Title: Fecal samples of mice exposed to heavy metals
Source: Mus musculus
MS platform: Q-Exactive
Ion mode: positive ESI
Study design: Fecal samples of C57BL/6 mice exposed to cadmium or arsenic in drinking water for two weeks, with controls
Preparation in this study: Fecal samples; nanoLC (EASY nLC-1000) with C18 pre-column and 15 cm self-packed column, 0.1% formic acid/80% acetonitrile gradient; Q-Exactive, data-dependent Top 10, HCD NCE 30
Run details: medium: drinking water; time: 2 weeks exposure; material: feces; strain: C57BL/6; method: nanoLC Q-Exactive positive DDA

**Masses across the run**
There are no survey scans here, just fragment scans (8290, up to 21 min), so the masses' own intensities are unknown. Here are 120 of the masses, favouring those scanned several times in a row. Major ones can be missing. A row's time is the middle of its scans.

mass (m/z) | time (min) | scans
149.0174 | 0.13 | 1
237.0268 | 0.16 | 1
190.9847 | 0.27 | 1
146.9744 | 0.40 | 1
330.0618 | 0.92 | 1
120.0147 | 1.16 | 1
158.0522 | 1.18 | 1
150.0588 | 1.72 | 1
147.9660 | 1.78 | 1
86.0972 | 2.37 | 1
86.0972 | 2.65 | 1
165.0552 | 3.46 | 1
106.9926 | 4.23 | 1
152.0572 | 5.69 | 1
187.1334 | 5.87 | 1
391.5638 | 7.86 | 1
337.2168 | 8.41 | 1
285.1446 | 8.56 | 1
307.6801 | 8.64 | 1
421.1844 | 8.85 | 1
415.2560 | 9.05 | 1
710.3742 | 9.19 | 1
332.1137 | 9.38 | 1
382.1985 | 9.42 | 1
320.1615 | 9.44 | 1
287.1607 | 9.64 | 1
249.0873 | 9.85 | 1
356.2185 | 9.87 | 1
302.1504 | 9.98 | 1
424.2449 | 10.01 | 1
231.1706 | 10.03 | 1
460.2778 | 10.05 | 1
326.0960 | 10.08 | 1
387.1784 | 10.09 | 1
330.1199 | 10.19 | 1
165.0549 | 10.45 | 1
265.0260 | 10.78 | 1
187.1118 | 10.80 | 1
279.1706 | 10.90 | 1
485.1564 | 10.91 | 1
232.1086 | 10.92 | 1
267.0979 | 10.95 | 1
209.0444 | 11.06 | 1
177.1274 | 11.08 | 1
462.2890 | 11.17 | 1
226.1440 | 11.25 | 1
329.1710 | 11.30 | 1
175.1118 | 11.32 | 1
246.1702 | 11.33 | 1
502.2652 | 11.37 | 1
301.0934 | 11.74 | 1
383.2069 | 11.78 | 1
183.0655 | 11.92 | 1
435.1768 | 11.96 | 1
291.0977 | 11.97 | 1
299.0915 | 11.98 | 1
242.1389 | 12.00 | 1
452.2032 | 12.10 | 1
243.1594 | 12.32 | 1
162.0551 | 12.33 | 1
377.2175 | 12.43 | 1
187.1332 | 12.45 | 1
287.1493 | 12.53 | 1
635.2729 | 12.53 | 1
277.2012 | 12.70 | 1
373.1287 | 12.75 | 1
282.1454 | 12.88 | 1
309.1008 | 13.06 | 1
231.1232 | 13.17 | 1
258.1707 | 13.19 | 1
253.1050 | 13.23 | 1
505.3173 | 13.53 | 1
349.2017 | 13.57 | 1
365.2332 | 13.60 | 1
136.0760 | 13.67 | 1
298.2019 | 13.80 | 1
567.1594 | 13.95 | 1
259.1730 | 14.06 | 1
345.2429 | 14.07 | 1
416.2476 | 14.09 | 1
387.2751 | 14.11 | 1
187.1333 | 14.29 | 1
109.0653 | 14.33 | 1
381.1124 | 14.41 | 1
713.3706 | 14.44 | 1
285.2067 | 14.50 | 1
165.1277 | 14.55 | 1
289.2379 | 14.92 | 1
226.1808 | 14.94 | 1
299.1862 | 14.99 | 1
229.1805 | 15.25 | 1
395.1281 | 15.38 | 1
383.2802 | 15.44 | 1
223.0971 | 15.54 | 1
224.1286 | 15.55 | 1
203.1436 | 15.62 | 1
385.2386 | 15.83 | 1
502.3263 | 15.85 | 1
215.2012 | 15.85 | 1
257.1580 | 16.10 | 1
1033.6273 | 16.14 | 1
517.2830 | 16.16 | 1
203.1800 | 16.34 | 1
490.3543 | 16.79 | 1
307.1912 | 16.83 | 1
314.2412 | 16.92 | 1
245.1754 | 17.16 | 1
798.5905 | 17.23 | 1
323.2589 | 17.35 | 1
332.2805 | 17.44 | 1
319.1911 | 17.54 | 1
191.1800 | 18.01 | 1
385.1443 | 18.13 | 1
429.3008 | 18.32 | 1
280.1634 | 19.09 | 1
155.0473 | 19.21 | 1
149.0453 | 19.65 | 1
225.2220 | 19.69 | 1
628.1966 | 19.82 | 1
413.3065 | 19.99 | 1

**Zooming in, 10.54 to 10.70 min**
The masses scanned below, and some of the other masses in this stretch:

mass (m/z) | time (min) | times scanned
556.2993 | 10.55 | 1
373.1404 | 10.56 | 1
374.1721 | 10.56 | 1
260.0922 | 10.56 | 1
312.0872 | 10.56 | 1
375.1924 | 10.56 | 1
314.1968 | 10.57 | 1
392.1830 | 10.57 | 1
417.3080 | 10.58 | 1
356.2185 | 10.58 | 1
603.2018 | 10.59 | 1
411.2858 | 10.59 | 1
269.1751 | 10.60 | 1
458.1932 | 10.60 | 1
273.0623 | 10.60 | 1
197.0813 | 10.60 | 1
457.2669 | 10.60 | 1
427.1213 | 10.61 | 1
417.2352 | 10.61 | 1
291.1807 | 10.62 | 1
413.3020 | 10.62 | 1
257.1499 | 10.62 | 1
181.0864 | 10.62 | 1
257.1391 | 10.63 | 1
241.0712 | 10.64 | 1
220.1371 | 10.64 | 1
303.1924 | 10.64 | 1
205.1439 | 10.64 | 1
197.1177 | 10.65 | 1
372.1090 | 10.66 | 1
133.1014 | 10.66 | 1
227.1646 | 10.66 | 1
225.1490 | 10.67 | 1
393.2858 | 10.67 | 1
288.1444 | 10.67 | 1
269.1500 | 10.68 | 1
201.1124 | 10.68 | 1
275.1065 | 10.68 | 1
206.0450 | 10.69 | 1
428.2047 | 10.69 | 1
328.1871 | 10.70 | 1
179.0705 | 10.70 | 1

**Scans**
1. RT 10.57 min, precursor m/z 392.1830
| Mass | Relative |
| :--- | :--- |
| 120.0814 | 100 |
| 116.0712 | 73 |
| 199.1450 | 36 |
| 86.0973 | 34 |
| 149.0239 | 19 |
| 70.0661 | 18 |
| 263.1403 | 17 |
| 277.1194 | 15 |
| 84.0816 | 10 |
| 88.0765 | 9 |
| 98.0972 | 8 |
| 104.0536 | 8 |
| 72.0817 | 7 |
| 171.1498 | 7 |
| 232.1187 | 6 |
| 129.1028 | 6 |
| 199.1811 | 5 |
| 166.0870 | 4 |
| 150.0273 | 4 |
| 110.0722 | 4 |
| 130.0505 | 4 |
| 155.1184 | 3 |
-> Composition C19H26N3O6+; not identified further. This ion alone may not settle the call.
Peak assignments: 70.0661: C4H8N+ | 72.0817: C4H10N+ | 84.0816: C5H10N+ | 86.0973: C5H12N+ | 88.0765: C4H10NO+ | 98.0972: C6H12N+ | 116.0712: C5H10NO2+ | 120.0814: C8H10N+ | 129.1028: C6H13N2O+ | 149.0239: C8H5O3+ | 171.1498: C9H19N2O+ | 199.1450: C10H19N2O2+ | 232.1187: C10H18NO5+ | 263.1403: C14H19N2O3+ | 277.1194: C14H17N2O4+

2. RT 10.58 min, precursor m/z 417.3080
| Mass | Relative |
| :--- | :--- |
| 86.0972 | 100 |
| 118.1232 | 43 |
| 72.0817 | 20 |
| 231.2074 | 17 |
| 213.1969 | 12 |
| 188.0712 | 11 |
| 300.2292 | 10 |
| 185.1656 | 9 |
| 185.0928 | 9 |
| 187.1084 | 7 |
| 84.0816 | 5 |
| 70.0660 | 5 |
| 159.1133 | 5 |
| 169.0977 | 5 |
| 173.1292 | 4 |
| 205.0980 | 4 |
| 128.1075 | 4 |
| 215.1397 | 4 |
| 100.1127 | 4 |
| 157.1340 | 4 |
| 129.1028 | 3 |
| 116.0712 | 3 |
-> Likely formula C20H40N4O5 ([M+H]+, ion C20H41N4O5+).
Peak assignments: 70.0660: C4H8N+ | 72.0817: C4H10N+ | 84.0816: C5H10N+ | 86.0972: C5H12N+ | 118.1232: C6H16NO+ | 128.1075: C7H14NO+ | 159.1133: C7H15N2O2+ | 169.0977: C8H13N2O2+ | 173.1292: C8H17N2O2+ | 185.0928: C8H13N2O3+ | 185.1656: C10H21N2O+ | 187.1084: C8H15N2O3+ | 188.0712: C11H10NO2+ | 205.0980: C11H13N2O2+ | 213.1969: C12H25N2O+ | 231.2074: C12H27N2O2+ | 300.2292: C15H30N3O3+

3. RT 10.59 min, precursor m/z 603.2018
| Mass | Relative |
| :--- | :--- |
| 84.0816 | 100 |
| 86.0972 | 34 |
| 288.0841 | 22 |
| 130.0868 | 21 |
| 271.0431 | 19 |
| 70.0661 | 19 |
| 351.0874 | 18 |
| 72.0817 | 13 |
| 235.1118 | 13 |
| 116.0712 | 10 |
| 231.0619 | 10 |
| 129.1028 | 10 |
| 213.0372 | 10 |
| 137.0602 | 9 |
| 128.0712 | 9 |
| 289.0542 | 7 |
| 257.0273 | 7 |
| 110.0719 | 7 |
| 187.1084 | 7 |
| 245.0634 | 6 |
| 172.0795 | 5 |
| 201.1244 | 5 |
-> Small ions: 116.0712 C5H10NO2+, 110.0719 C5H8N3+, 86.0972 C5H12N+, 84.0816 C5H10N+, 72.0817 C4H10N+, 70.0661 C4H8N+.

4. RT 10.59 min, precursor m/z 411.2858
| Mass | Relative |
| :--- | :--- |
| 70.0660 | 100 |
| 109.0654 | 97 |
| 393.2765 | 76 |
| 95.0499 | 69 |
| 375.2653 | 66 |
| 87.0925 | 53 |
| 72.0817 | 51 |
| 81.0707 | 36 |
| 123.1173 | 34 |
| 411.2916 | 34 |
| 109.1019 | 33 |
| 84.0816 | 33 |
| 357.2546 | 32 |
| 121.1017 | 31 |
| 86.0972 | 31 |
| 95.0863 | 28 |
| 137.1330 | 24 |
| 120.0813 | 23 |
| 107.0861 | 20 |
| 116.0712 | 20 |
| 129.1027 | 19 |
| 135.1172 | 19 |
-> Likely formula C22H38N2O5 ([M+H]+, ion C22H39N2O5+).
Peak assignments: 70.0660: C4H8N+ | 72.0817: C4H10N+ | 81.0707: C6H9+ | 84.0816: C5H10N+ | 86.0972: C5H12N+ | 87.0925: C4H11N2+ | 95.0499: C6H7O+ | 95.0863: C7H11+ | 107.0861: C8H11+ | 109.0654: C7H9O+ | 109.1019: C8H13+ | 116.0712: C5H10NO2+ | 120.0813: C8H10N+ | 121.1017: C9H13+ | 123.1173: C9H15+ | 129.1027: C6H13N2O+ | 135.1172: C10H15+ | 137.1330: C10H17+ | 357.2546: C22H33N2O2+ | 375.2653: C22H35N2O3+ | 393.2765: C22H37N2O4+ | 411.2916: precursor

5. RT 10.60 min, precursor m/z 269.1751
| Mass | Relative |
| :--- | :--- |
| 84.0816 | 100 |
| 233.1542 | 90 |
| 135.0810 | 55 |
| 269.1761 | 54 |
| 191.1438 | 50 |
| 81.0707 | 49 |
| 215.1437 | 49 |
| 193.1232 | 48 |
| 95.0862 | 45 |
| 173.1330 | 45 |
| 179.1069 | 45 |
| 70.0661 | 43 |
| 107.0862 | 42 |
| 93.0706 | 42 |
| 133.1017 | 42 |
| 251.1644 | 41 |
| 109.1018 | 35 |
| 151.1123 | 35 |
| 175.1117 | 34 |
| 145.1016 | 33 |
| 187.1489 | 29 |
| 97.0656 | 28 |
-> Precursor loses H2O to 251.1644, 2 H2O to 233.1542, 3 H2O to 215.1437. Small ions: 133.1017 C10H13+, 109.1018 C8H13+, 107.0862 C8H11+, 97.0656 C6H9O+, 95.0862 C7H11+, 93.0706 C7H9+, 84.0816 C5H10N+, 81.0707 C6H9+, 70.0661 C4H8N+.

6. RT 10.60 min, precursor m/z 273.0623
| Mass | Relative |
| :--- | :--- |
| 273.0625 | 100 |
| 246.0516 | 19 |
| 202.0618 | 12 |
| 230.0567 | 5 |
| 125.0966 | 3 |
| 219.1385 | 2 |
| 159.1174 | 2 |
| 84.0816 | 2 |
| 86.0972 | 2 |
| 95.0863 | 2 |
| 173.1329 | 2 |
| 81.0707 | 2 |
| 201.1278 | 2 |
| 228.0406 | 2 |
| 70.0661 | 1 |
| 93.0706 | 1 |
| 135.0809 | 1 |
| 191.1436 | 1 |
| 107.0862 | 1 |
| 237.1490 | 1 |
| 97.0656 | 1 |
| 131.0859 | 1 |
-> Precursor loses HCN to 246.0516, HNCO to 230.0567. Small ions: 107.0862 C8H11+, 97.0656 C6H9O+, 95.0863 C7H11+, 93.0706 C7H9+, 81.0707 C6H9+, 70.0661 C4H8N+. Candidate ion formulas, none certain: C12H9N4O4+ 0.16.

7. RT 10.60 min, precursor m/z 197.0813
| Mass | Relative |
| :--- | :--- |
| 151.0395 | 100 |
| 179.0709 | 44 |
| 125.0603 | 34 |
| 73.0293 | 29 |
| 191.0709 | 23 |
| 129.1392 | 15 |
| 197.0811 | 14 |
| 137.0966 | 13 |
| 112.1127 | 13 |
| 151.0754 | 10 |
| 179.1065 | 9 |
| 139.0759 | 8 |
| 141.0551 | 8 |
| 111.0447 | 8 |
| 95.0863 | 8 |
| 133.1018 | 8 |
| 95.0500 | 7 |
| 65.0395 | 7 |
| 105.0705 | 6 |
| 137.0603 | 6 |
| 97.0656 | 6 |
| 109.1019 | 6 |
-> Likely formula C10H12O4 ([M+H]+, ion C10H13O4+).
Peak assignments: 65.0395: C5H5+ | 73.0293: C3H5O2+ | 95.0500: C6H7O+ | 95.0863: C7H11+ | 97.0656: C6H9O+ | 105.0705: C8H9+ | 109.1019: C8H13+ | 111.0447: C6H7O2+ | 125.0603: C7H9O2+ | 137.0603: C8H9O2+ | 139.0759: C8H11O2+ | 141.0551: C7H9O3+ | 151.0395: C8H7O3+ | 151.0754: C9H11O2+ | 179.0709: C10H11O3+ | 197.0811: precursor
Ranked candidates for C10H12O4 [M+H]+: beta-Hydroxypropiovanillone, COc1cc(C(=O)CCO)ccc1O 0.44 | 3-hydroxy-1-(3-hydroxy-4-methoxyphenyl)propan-1-one, COc1ccc(C(=O)CCO)cc1O 0.03 | something else 0.53

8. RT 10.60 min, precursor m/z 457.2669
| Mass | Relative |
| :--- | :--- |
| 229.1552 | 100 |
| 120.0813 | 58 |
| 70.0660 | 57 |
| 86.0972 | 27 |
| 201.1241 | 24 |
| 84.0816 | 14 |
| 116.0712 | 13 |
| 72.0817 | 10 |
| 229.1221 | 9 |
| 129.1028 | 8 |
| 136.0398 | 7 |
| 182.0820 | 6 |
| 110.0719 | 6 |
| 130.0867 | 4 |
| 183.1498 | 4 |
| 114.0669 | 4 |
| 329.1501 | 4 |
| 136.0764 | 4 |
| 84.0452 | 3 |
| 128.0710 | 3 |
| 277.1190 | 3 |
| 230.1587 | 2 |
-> Likely formula C21H36N4O7 ([M+H]+, ion C21H37N4O7+). Class: Polypeptides.
Peak assignments: 70.0660: C4H8N+ | 72.0817: C4H10N+ | 84.0816: C5H10N+ | 86.0972: C5H12N+ | 110.0719: C5H8N3+ | 116.0712: C5H10NO2+ | 120.0813: C8H10N+ | 129.1028: C6H13N2O+ | 130.0867: C6H12NO2+ | 136.0398: C7H6NO2+ | 182.0820: C9H12NO3+ | 183.1498: C10H19N2O+ | 201.1241: C9H17N2O3+ | 229.1552: C11H21N2O3+

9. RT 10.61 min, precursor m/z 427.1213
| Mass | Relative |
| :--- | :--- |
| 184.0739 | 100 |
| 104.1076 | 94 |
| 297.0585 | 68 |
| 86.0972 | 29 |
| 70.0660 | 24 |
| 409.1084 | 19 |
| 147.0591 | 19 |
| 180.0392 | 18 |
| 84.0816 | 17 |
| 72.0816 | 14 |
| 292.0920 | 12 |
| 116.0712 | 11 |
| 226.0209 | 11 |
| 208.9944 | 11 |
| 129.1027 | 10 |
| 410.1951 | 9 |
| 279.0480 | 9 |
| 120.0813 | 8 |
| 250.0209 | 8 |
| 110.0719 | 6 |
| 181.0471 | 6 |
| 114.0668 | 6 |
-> Small ions: 120.0813 C8H10N+, 116.0712 C5H10NO2+, 114.0668 C4H8N3O+, 110.0719 C5H8N3+, 104.1076 C5H14NO+, 86.0972 C5H12N+, 84.0816 C5H10N+, 72.0816 C4H10N+, 70.0660 C4H8N+.

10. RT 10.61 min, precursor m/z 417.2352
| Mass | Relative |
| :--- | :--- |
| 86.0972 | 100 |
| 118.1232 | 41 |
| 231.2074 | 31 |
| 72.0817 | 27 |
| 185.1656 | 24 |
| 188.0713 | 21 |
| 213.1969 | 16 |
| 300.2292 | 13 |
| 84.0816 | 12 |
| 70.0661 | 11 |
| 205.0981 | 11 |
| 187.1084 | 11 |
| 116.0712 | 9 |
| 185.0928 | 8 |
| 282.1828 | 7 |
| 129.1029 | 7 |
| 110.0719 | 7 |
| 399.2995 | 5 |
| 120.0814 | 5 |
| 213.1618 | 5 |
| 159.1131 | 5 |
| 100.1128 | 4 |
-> Small ions: 120.0814 C8H10N+, 118.1232 C6H16NO+, 116.0712 C5H10NO2+, 110.0719 C5H8N3+, 86.0972 C5H12N+, 84.0816 C5H10N+, 72.0817 C4H10N+, 70.0661 C4H8N+. Candidate ion formulas, none certain: C18H33N4O7+ 0.21.

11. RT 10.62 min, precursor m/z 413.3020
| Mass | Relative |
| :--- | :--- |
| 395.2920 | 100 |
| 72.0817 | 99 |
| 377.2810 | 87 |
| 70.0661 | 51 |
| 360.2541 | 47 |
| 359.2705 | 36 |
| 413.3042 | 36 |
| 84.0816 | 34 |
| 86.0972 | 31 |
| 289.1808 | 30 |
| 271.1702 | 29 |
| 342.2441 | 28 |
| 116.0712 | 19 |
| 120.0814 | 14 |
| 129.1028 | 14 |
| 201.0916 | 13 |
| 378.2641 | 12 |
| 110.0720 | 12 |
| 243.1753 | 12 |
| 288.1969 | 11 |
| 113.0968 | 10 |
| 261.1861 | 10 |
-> Likely formula C22H40N2O5 ([M+H]+, ion C22H41N2O5+).
Peak assignments: 70.0661: C4H8N+ | 72.0817: C4H10N+ | 84.0816: C5H10N+ | 86.0972: C5H12N+ | 113.0968: C7H13O+ | 116.0712: C5H10NO2+ | 120.0814: C8H10N+ | 129.1028: C6H13N2O+ | 201.0916: C13H13O2+ | 342.2441: C22H32NO2+ | 359.2705: C22H35N2O2+ | 360.2541: C22H34NO3+ | 377.2810: C22H37N2O3+ | 395.2920: C22H39N2O4+ | 413.3042: precursor

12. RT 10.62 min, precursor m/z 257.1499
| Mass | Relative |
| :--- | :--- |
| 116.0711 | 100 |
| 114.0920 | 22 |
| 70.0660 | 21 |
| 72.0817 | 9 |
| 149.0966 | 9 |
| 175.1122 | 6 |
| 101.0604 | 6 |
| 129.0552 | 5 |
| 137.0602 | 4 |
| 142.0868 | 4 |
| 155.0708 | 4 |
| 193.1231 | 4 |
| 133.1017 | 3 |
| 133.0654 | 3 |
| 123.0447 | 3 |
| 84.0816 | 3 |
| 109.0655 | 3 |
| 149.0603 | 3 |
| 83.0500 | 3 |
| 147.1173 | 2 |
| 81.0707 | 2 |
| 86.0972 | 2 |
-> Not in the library, but it fragments like Leucylproline (CC(C)CC(N)C(=O)N1CCCC1C(=O)O) offset by +27.9949 = +CO. Formula C12H20N2O4, [M+H]+. The formula is firmer than the structure.
Peak assignments: 70.0660: C4H8N+ | 72.0817: C4H10N+ | 83.0500: C5H7O+ | 84.0816: C5H10N+ | 86.0972: C5H12N+ | 114.0920: C6H12NO+ | 116.0711: C5H10NO2+ | 133.0654: C9H9O+ | 147.1173: C11H15+ | 149.0966: C10H13O+

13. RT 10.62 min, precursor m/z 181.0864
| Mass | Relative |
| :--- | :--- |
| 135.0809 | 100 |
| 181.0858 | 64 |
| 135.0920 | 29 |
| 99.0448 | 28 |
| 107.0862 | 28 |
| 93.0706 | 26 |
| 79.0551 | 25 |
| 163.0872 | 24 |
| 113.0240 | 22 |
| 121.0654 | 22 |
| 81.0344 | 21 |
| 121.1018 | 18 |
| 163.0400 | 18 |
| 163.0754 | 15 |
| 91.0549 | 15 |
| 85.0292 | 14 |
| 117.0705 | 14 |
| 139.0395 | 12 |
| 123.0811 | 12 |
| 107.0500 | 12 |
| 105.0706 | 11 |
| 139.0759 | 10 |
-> Composition C10H13O3+; not identified further.
Peak assignments: 79.0551: C6H7+ | 81.0344: C5H5O+ | 85.0292: C4H5O2+ | 91.0549: C7H7+ | 93.0706: C7H9+ | 99.0448: C5H7O2+ | 105.0706: C8H9+ | 107.0500: C7H7O+ | 107.0862: C8H11+ | 113.0240: C5H5O3+ | 117.0705: C9H9+ | 121.0654: C8H9O+ | 123.0811: C8H11O+ | 135.0809: C9H11O+ | 139.0395: C7H7O3+ | 139.0759: C8H11O2+ | 163.0754: C10H11O2+ | 181.0858: precursor

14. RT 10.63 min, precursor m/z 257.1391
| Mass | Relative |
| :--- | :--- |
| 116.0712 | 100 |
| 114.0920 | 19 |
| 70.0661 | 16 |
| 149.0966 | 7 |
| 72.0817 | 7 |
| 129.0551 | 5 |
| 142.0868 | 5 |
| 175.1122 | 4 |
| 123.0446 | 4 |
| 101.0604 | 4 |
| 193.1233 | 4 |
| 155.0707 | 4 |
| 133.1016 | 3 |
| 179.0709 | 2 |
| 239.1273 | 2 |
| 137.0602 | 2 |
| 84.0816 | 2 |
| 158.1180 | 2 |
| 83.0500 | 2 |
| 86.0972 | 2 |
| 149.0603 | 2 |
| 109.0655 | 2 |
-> Small ions: 114.0920 C6H12NO+, 72.0817 C4H10N+, 70.0661 C4H8N+.

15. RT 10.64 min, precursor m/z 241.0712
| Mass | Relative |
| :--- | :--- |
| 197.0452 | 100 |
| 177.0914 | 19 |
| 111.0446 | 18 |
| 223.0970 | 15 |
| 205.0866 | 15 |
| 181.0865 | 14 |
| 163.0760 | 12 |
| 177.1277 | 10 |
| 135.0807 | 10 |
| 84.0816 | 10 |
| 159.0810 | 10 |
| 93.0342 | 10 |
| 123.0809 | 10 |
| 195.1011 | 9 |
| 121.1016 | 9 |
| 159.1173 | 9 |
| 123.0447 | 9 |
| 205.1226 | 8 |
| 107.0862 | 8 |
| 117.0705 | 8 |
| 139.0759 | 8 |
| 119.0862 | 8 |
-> Tentative composition C11H13O6+.
Peak assignments: 93.0342: C6H5O+ | 107.0862: C8H11+ | 111.0446: C6H7O2+ | 117.0705: C9H9+ | 119.0862: C9H11+ | 123.0447: C7H7O2+ | 123.0809: C8H11O+ | 135.0807: C9H11O+ | 139.0759: C8H11O2+ | 163.0760: C10H11O2+ | 197.0452: C9H9O5+

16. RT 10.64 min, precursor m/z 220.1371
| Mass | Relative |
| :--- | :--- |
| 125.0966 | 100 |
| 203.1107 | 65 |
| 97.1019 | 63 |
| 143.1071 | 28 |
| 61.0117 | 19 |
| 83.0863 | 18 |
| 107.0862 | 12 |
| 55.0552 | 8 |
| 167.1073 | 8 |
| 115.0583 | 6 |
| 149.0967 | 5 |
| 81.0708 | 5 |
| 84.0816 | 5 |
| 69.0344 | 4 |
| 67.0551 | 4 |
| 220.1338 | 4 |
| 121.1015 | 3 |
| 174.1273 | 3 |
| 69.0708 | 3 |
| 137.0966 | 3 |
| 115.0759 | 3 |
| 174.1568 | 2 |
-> Composition C10H22NO2S+; not identified further.
Peak assignments: 55.0552: C4H7+ | 61.0117: C2H5S+ | 69.0344: C4H5O+ | 81.0708: C6H9+ | 83.0863: C6H11+ | 84.0816: C5H10N+ | 97.1019: C7H13+ | 107.0862: C8H11+ | 115.0583: C6H11S+ | 125.0966: C8H13O+ | 143.1071: C8H15O2+ | 203.1107: C10H19O2S+

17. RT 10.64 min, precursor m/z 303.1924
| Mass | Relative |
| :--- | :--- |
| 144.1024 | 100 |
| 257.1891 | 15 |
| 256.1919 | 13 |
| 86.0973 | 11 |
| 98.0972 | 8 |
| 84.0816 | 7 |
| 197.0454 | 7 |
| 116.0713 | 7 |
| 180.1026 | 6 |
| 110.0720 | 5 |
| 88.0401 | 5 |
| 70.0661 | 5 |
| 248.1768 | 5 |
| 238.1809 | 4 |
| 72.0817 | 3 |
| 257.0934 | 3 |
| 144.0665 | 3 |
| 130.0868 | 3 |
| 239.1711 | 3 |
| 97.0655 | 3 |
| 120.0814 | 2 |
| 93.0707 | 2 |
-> Likely formula C14H26N2O5 ([M+H]+, ion C14H27N2O5+). This scan alone may not settle the call.
Peak assignments: 70.0661: C4H8N+ | 84.0816: C5H10N+ | 86.0973: C5H12N+ | 88.0401: C3H6NO2+ | 98.0972: C6H12N+ | 116.0713: C5H10NO2+ | 144.1024: C7H14NO2+

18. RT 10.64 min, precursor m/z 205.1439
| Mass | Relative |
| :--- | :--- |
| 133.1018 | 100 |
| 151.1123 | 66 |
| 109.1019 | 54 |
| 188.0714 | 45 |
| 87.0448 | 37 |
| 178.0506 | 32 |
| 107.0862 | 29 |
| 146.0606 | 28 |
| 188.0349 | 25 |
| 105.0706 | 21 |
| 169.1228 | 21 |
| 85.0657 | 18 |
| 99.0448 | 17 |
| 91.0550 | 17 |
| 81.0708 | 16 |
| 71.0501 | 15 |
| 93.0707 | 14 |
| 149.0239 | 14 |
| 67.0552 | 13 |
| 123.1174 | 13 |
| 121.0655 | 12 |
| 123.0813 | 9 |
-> Likely formula C10H20O4 ([M+H]+, ion C10H21O4+).
Peak assignments: 67.0552: C5H7+ | 71.0501: C4H7O+ | 81.0708: C6H9+ | 85.0657: C5H9O+ | 87.0448: C4H7O2+ | 91.0550: C7H7+ | 93.0707: C7H9+ | 99.0448: C5H7O2+ | 105.0706: C8H9+ | 107.0862: C8H11+ | 109.1019: C8H13+ | 121.0655: C8H9O+ | 123.0813: C8H11O+ | 123.1174: C9H15+ | 133.1018: C10H13+ | 151.1123: C10H15O+ | 169.1228: C10H17O2+

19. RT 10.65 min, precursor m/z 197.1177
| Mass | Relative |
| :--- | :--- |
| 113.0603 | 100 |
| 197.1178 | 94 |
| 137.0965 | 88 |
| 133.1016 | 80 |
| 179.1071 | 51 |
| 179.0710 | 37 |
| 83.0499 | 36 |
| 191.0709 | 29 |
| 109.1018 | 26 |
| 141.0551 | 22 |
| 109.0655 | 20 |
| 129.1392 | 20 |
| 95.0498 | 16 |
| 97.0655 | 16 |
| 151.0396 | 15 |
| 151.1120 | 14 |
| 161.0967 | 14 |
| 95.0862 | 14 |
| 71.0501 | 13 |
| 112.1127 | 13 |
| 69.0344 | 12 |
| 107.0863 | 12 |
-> Likely formula C11H16O3 ([M+H]+, ion C11H17O3+).
Peak assignments: 69.0344: C4H5O+ | 71.0501: C4H7O+ | 83.0499: C5H7O+ | 95.0498: C6H7O+ | 95.0862: C7H11+ | 97.0655: C6H9O+ | 107.0863: C8H11+ | 109.0655: C7H9O+ | 109.1018: C8H13+ | 113.0603: C6H9O2+ | 133.1016: C10H13+ | 137.0965: C9H13O+ | 141.0551: C7H9O3+ | 151.1120: C10H15O+ | 161.0967: C11H13O+ | 179.1071: C11H15O2+ | 197.1178: precursor

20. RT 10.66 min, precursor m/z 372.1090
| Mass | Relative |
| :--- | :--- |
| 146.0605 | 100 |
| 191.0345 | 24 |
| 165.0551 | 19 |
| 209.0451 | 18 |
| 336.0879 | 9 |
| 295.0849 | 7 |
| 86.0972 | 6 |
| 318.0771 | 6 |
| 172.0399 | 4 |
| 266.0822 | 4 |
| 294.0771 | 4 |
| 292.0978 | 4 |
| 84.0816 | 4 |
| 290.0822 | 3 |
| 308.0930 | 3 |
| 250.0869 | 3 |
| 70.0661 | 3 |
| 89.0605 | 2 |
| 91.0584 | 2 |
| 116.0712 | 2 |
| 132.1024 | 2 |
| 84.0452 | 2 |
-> Likely formula C19H17NO7 ([M+H]+, ion C19H18NO7+).
Peak assignments: 146.0605: C9H8NO+ | 165.0551: C9H9O3+ | 172.0399: C10H6NO2+ | 191.0345: C10H7O4+ | 209.0451: C10H9O5+ | 266.0822: C16H12NO3+ | 292.0978: C18H14NO3+ | 294.0771: C17H12NO4+ | 318.0771: C19H12NO4+ | 336.0879: C19H14NO5+

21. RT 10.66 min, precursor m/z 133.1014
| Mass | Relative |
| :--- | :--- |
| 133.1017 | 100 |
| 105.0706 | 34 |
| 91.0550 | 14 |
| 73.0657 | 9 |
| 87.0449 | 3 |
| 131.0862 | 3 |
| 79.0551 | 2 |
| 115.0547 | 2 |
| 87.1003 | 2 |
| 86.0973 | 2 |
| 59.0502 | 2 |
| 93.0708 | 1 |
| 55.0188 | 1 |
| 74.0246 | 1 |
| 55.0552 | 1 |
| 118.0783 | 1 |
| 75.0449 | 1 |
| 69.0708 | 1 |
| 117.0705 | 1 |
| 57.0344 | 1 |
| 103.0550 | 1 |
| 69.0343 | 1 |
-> Composition C10H13+; not identified further. May be an in-source fragment.
Peak assignments: 55.0552: C4H7+ | 79.0551: C6H7+ | 91.0550: C7H7+ | 93.0708: C7H9+ | 105.0706: C8H9+ | 133.1017: precursor

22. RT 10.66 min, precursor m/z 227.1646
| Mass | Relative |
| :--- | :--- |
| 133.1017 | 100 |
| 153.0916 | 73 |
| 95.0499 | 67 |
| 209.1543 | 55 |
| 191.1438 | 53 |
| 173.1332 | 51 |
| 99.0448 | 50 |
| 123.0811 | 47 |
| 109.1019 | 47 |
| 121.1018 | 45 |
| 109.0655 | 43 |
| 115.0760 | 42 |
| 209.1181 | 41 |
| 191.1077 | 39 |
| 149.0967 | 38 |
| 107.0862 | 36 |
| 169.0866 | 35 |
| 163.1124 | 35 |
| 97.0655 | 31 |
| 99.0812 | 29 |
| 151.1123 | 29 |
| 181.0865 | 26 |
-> Level 3: related to the [M+H]+ ion of 7-methylidene-10-oxo-4-propan-2-ylundec-5-enoic acid, C=C(C=CC(CCC(=O)O)C(C)C)CCC(C)=O, with -C2H2 (-26.0157 Da). That gives C13H22O3 ([M+H]+). Treat the relationship as a lead only.
Peak assignments: 95.0499: C6H7O+ | 97.0655: C6H9O+ | 99.0448: C5H7O2+ | 107.0862: C8H11+ | 109.0655: C7H9O+ | 109.1019: C8H13+ | 115.0760: C6H11O2+ | 121.1018: C9H13+ | 123.0811: C8H11O+ | 133.1017: C10H13+ | 149.0967: C10H13O+ | 151.1123: C10H15O+ | 153.0916: C9H13O2+ | 163.1124: C11H15O+ | 173.1332: C13H17+ | 191.1438: C13H19O+ | 209.1543: C13H21O2+

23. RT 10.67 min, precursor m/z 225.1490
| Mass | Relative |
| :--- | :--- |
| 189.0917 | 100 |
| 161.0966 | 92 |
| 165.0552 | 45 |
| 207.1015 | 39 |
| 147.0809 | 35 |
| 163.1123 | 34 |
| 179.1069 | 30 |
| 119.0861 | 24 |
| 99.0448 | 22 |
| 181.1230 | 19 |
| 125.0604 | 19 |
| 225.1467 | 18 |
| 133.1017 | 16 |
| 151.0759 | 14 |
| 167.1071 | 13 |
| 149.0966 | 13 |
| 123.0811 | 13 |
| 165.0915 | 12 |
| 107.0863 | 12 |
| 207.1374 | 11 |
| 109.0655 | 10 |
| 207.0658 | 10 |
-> Composition C13H21O3+; not identified further.
Peak assignments: 99.0448: C5H7O2+ | 107.0863: C8H11+ | 109.0655: C7H9O+ | 119.0861: C9H11+ | 123.0811: C8H11O+ | 125.0604: C7H9O2+ | 133.1017: C10H13+ | 147.0809: C10H11O+ | 149.0966: C10H13O+ | 151.0759: C9H11O2+ | 161.0966: C11H13O+ | 163.1123: C11H15O+ | 165.0915: C10H13O2+ | 167.1071: C10H15O2+ | 179.1069: C11H15O2+ | 181.1230: C11H17O2+

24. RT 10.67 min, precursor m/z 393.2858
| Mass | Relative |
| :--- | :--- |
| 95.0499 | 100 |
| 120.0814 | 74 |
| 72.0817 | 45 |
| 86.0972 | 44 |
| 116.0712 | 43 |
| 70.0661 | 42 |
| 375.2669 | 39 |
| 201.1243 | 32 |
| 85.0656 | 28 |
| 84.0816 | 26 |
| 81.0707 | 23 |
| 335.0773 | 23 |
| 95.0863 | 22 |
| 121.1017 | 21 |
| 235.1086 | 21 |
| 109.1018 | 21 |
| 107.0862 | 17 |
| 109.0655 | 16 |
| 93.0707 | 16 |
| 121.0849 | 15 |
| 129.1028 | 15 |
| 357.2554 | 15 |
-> Small ions: 121.1017 C9H13+, 120.0814 C8H10N+, 116.0712 C5H10NO2+, 109.1018 C8H13+, 109.0655 C7H9O+, 107.0862 C8H11+, 95.0863 C7H11+, 95.0499 C6H7O+, 93.0707 C7H9+, 86.0972 C5H12N+, 85.0656 C5H9O+, 84.0816 C5H10N+, 81.0707 C6H9+, 72.0817 C4H10N+, 70.0661 C4H8N+.

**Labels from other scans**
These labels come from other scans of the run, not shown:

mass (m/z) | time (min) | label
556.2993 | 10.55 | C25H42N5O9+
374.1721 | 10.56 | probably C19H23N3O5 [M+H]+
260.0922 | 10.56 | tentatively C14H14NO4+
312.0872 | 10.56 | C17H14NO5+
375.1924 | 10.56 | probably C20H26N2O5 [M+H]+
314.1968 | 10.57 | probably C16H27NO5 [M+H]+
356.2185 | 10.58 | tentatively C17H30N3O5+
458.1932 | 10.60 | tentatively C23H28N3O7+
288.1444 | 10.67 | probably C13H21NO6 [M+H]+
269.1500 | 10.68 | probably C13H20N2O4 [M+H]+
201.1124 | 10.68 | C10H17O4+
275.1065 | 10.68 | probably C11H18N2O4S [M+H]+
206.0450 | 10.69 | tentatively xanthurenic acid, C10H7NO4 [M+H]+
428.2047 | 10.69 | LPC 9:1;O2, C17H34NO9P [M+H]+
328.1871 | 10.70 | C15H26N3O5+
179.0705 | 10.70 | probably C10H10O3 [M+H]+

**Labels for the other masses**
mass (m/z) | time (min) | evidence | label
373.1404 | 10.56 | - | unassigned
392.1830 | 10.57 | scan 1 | probably C19H26N3O6+
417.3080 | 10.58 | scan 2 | probably C20H40N4O5 [M+H]+
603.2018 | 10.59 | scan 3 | unassigned
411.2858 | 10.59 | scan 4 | probably C22H38N2O5 [M+H]+
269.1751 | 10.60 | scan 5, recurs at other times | unassigned (perhaps background, or a peak's tail)
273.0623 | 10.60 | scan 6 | unassigned
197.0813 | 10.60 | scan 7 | probably C10H12O4 [M+H]+
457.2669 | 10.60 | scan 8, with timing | probably C21H36N4O7 [M+H]+, though it may just be [M+2Na-H]+ of the molecule that gives 413.3020 (C22H40N2O5)
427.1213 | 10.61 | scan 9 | unassigned
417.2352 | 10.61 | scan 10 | unassigned
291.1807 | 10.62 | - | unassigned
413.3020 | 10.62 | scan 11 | probably C22H40N2O5 [M+H]+
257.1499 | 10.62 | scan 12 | probably C12H20N2O4 [M+H]+
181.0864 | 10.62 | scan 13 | C10H13O3+
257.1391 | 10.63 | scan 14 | unassigned
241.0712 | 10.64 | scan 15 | tentatively C11H13O6+
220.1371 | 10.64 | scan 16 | C10H22NO2S+
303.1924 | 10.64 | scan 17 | probably C14H26N2O5 [M+H]+
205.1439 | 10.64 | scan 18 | probably C10H20O4 [M+H]+
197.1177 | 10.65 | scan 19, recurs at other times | probably C11H16O3 [M+H]+ (perhaps background, or a peak's tail)
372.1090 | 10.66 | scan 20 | probably C19H17NO7 [M+H]+
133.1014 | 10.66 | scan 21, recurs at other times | C10H13+ (perhaps background, or a peak's tail)
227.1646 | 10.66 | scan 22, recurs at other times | probably C13H22O3 [M+H]+ (perhaps background, or a peak's tail)
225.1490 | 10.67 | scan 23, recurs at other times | C13H21O3+ (perhaps background, or a peak's tail)
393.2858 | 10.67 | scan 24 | unassigned